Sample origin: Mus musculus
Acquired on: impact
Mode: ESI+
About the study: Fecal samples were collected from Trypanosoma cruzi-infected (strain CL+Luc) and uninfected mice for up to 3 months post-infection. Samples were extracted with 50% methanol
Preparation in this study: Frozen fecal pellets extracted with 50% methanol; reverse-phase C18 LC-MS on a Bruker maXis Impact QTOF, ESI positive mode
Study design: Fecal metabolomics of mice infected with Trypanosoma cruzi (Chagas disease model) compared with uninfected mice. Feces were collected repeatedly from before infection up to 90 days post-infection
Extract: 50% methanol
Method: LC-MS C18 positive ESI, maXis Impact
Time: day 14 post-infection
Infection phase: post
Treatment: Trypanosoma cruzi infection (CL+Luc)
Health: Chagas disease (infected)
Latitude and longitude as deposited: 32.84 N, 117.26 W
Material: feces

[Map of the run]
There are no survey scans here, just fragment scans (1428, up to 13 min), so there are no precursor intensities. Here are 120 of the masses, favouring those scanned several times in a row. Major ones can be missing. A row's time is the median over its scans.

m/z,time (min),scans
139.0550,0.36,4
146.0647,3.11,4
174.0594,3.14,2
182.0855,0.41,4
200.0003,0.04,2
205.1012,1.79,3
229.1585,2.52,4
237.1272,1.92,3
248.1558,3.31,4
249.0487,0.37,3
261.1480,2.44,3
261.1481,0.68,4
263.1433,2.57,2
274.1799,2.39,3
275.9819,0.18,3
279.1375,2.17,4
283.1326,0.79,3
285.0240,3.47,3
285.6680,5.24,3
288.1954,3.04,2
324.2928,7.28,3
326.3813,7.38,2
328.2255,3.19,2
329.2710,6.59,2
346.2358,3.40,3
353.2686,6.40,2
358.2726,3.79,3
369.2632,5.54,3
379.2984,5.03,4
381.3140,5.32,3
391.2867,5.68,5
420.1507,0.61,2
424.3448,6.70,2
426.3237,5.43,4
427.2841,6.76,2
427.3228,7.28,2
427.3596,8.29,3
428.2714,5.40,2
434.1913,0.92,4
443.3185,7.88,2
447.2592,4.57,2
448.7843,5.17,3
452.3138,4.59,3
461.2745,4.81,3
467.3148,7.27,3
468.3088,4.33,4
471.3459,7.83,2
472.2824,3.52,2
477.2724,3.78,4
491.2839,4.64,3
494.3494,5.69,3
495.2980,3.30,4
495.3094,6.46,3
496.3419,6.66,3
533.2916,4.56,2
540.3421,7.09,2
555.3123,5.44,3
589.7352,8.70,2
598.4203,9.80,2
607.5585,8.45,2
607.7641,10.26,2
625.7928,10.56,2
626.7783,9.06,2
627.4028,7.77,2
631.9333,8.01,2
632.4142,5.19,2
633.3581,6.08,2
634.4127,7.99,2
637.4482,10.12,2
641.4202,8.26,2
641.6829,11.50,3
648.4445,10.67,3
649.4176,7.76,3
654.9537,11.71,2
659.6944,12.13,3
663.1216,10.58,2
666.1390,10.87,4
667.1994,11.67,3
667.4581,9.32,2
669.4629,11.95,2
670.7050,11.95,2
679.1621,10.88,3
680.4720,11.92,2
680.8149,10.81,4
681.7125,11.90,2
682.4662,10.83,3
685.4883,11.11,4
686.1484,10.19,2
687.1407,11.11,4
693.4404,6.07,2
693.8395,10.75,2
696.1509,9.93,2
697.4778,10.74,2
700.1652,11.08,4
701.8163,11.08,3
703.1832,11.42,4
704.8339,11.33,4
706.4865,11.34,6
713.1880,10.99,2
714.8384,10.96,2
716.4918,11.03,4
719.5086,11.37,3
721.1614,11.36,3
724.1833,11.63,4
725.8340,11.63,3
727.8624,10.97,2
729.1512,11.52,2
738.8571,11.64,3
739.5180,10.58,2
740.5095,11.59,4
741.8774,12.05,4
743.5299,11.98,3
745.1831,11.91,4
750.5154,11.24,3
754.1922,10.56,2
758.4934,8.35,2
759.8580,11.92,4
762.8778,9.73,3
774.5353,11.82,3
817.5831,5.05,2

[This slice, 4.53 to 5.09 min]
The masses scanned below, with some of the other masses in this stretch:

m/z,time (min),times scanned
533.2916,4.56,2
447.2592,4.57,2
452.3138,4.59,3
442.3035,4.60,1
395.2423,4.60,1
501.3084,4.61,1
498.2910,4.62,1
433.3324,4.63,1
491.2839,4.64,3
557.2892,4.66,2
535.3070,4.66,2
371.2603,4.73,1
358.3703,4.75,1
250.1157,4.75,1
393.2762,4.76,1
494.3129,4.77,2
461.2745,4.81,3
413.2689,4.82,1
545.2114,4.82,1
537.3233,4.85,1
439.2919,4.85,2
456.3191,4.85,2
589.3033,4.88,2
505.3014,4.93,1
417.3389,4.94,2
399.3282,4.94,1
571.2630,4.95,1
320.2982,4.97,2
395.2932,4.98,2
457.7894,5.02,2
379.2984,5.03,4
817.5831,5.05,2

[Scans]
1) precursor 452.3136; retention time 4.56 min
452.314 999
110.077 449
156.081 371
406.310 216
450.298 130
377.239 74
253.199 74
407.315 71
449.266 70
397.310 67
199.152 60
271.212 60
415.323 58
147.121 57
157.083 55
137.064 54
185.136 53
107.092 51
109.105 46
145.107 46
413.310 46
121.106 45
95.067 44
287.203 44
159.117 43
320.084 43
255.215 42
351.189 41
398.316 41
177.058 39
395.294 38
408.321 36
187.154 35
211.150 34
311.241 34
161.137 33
Best ion formula, uncertain: C24H42N3O5+.

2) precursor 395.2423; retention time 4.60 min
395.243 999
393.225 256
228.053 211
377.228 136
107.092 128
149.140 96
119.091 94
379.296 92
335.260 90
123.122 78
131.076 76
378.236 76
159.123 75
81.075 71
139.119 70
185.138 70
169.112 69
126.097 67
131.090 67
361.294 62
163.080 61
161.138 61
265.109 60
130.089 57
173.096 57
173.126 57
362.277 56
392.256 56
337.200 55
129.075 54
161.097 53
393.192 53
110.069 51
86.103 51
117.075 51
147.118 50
Best ion formula, uncertain: C20H36NaO6+. A better scan would help confirm this.

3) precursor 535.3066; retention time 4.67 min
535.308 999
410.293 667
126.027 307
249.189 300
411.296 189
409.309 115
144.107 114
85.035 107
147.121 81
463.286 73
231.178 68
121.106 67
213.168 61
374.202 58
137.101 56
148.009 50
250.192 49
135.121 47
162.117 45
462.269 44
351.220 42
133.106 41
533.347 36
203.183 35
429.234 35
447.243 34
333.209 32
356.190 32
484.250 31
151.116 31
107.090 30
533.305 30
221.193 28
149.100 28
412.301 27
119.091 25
Best ion formula, uncertain: C25H47N2O8S+. Confidence 0.64.
Assigned peaks: m/z 133.106 C7H17S+; m/z 147.121 C8H19S+; m/z 149.100 C7H17OS+; m/z 213.168 C13H25S+; m/z 231.178 C13H27OS+; m/z 249.189 C13H29O2S+; m/z 351.220 C20H31O5+; m/z 356.190 C18H30NO4S+; m/z 374.202 C18H32NO5S+; m/z 409.309 C23H41N2O4+; m/z 410.293 C23H40NO5+; m/z 429.234 C22H37O6S+; m/z 447.243 C22H39O7S+
Structure candidates for C25H46N2O8S [M+H]+, most likely first: C[N+](C)(C)CC(CC(=O)[O-])OC(=O)CCCCCCCC=CCCCCCC(=O)NCCS(=O)(=O)O (in silico): 0.22; other: 0.78

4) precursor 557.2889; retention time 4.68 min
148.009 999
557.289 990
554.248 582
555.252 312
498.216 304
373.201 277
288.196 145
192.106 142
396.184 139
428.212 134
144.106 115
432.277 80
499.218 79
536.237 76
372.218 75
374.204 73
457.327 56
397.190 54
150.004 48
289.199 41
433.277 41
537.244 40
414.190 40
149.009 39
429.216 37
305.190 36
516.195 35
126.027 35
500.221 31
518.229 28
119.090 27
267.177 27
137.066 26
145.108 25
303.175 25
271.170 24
Best ion formula, uncertain: C25H46N2NaO8S+. Another ion of the same compound would help confirm this.

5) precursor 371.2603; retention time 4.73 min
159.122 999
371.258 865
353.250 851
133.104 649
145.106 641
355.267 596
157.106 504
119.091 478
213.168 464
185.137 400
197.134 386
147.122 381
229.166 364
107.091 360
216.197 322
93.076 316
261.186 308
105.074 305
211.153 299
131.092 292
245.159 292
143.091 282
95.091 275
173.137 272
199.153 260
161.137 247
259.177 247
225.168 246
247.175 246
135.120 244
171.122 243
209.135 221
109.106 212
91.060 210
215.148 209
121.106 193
Composition C24H35O3+; not identified further. Some main peaks are unassigned, so the spectrum may be mixed.

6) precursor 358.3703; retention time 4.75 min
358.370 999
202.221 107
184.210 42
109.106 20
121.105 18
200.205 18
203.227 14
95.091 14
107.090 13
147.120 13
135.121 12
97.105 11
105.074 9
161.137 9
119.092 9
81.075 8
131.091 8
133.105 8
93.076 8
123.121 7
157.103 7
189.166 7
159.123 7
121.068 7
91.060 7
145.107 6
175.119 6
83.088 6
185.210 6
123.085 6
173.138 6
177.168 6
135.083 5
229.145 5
Composition C22H48NO2+; not identified further. A better scan would help confirm this.

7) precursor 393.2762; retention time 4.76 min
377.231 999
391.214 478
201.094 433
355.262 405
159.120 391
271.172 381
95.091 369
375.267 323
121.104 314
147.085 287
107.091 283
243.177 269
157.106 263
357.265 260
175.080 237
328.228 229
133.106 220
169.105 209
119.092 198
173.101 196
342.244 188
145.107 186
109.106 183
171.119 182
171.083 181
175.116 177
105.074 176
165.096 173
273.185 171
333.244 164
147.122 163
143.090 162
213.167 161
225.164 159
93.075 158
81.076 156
Neutral losses: H2O to 375.267. Low-mass fragments fit 171.119 C13H15+.

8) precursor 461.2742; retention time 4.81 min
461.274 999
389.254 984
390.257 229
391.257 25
C21H42NaO9+; most likely C21H42O9 as [M+Na]+. No structure assigned. Confidence 0.78.
Structure candidates for C21H42O9 [M+Na]+, most likely first: CC(O)COC(C)COC(C)COC(C)COC(C)COC(C)COCCC(=O)O: 0.24; CC(O)COC(C)COC(C)COC(C)COC(C)COC(C)COC(C)C(=O)O (in silico): 0.11; other: 0.65

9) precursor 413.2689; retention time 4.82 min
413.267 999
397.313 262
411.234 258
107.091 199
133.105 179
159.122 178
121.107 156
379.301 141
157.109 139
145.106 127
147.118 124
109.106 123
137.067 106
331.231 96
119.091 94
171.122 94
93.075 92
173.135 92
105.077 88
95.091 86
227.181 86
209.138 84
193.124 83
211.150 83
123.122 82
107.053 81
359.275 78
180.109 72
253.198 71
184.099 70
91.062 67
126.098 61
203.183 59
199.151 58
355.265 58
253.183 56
Best ion formula, uncertain: C24H38NaO4+. A better scan would help confirm this. Some main peaks are unassigned, so the spectrum may be mixed.

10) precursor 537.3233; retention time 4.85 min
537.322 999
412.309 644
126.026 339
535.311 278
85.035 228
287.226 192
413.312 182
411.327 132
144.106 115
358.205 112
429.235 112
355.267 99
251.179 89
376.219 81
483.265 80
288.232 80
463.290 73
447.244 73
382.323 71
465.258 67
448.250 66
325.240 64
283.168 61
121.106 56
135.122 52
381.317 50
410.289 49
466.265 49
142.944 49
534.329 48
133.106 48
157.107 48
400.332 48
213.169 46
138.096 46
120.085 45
C25H49N2O8S+; most likely C25H48N2O8S as [M+H]+. No structure assigned. A better scan would help confirm this. Confidence 0.87.
Assigned peaks: m/z 120.085 C5H14NS+; m/z 133.106 C7H17S+; m/z 213.169 C13H25S+; m/z 251.179 C11H27N2O2S+; m/z 283.168 C14H23N2O4+; m/z 287.226 C19H29NO+•; m/z 325.240 C19H33O4+; m/z 358.205 C18H32NO4S+; m/z 376.219 C18H34NO5S+; m/z 412.309 C23H42NO5+; m/z 429.235 C22H37O6S+; m/z 447.244 C22H39O7S+; m/z 465.258 C25H39NO5S+•; m/z 466.265 C25H40NO5S+; m/z 483.265 C25H41NO6S+•; m/z 537.322 precursor
Structure candidates for C25H48N2O8S [M+H]+, most likely first: C[N+](C)(C)CC(CC(=O)[O-])OC(=O)CCCCCCCCCCCCCCC(=O)NCCS(=O)(=O)O (in silico): 0.18; other: 0.82

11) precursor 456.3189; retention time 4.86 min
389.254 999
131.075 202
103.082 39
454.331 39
Appears at about the same time as scan 8, and the two masses fit one molecule, C21H42O9, as [M+Na]+ there and [M+NH4]+ here. That would make the ion C21H46NO9+.

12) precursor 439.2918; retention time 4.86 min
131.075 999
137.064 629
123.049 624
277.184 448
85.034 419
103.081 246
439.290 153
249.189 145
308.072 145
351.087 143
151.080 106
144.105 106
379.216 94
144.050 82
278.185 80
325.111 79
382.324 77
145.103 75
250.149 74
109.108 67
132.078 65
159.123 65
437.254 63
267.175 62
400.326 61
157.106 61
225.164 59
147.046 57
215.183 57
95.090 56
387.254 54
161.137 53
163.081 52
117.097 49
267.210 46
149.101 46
Appears at about the same time as scan 8, and the two masses fit one molecule, C21H42O9, as [M+Na]+ there and [M+H]+ here. So this ion is probably C21H43O9+.

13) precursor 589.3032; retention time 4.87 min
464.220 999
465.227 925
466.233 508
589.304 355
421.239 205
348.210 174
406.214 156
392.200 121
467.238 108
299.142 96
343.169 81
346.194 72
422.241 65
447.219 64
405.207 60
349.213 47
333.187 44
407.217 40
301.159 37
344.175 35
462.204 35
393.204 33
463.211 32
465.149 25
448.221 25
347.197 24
C33H41N4O6+; most likely C33H40N4O6 as [M+H]+. No structure assigned. Confidence 0.87. Likely class: Tetrapyrroles and derivatives.
Assigned peaks: m/z 299.142 C17H19N2O3+; m/z 333.187 C23H25O2+; m/z 343.169 C19H23N2O4+; m/z 346.194 C22H24N3O+; m/z 348.210 C22H26N3O+; m/z 392.200 C23H26N3O3+; m/z 405.207 C26H29O4+; m/z 406.214 C24H28N3O3+; m/z 447.219 C28H31O5+; m/z 464.220 C26H30N3O5+; m/z 465.227 C26H31N3O5+•; m/z 589.304 precursor
Structure candidates for C33H40N4O6 [M+H]+, most likely first: CC=C1C(=CC2=NC(=Cc3[nH]c(CC4NC(=O)C(CC)=C4C)c(C)c3CCC(=O)O)C(CCC(=O)O)=C2C)NC(=O)C1C (in silico): 0.13; other: 0.87

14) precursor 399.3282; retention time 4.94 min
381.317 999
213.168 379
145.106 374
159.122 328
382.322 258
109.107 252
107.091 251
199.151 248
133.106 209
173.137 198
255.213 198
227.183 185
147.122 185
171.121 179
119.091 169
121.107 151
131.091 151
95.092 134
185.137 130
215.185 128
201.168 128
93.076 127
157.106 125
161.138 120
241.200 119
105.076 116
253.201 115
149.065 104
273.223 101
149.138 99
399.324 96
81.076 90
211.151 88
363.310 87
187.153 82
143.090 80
Composition C27H43O2+; not identified further. A better scan would help confirm this. Some main peaks are unassigned, so the spectrum may be mixed.

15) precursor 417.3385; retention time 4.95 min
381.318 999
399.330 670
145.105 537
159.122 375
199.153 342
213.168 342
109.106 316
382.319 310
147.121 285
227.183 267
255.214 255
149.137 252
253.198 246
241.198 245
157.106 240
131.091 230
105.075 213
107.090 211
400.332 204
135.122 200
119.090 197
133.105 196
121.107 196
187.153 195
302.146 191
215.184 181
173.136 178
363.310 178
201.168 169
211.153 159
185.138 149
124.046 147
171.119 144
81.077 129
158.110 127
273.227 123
Composition C27H45O3+; not identified further. A better scan would help confirm this. Some main peaks are unassigned, so the spectrum may be mixed.

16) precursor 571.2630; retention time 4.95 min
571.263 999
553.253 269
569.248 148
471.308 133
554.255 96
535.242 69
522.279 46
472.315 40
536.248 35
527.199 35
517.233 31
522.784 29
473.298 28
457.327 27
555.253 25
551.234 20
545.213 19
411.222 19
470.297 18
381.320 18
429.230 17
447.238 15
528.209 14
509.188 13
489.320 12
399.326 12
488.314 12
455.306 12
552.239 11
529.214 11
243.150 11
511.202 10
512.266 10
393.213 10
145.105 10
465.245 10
Neutral losses: H2O to 553.253, 2 H2O to 535.242, 3 H2O to 517.233.

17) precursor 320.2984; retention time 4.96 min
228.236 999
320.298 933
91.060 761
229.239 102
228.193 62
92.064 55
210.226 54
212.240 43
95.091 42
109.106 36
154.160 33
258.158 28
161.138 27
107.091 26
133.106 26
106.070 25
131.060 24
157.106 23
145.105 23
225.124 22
Best ion formula, uncertain: C21H38NO+. A better scan would help confirm this. Some main peaks are unassigned, so the spectrum may be mixed.

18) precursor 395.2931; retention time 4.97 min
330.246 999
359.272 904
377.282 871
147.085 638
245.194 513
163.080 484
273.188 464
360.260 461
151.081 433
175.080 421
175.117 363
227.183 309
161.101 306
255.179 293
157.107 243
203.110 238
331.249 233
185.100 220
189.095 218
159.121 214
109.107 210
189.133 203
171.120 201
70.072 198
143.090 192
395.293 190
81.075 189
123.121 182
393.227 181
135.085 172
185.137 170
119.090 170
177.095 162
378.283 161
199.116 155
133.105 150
Best ion formula, uncertain: C22H39N2O4+. A better scan would help confirm this. Some main peaks are unassigned, so the spectrum may be mixed.

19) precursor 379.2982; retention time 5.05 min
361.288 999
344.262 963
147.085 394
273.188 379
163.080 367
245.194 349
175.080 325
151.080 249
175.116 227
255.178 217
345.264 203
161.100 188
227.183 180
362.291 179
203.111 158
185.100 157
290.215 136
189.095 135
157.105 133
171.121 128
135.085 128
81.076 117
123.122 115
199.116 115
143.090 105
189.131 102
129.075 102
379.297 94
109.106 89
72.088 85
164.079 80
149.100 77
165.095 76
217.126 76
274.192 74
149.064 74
Best ion formula, uncertain: C22H39N2O3+. A better scan would help confirm this. Some main peaks are unassigned, so the spectrum may be mixed.

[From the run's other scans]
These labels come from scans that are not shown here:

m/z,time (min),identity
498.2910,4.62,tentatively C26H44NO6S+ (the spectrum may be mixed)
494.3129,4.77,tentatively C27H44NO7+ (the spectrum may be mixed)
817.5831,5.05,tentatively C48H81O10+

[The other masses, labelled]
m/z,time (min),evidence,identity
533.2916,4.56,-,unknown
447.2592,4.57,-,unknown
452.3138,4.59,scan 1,tentatively C24H42N3O5+
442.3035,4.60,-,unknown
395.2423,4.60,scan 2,tentatively C20H36NaO6+
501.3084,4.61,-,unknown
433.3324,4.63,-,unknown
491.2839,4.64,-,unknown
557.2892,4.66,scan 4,tentatively C25H46N2NaO8S+
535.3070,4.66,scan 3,tentatively C25H47N2O8S+
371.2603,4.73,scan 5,probably C24H35O3+ (the spectrum may be mixed)
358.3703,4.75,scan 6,probably C22H48NO2+
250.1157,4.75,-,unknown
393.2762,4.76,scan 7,unknown
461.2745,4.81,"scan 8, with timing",probably [M+Na]+ of the molecule that gives 456.3191 (C21H42O9)
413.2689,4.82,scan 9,tentatively C24H38NaO4+ (the spectrum may be mixed)
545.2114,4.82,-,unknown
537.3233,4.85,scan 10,probably C25H48N2O8S [M+H]+
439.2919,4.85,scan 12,tentatively C21H43O9+ (the spectrum may be mixed)
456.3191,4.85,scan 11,probably C21H42O9 [M+NH4]+
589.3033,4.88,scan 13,probably C33H40N4O6 [M+H]+
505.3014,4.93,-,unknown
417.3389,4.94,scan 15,probably C27H45O3+ (the spectrum may be mixed)
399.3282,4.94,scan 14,probably C27H43O2+ (the spectrum may be mixed)
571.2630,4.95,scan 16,unknown
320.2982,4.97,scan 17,tentatively C21H38NO+ (the spectrum may be mixed)
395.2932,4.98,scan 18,tentatively C22H39N2O4+ (the spectrum may be mixed)
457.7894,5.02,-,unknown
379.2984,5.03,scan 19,tentatively C22H39N2O3+ (the spectrum may be mixed)

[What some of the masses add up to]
- At 4.85 min, 2 masses probably come from one molecule, C21H42O9: 456.3191 [M+NH4]+ and 461.2745 [M+Na]+.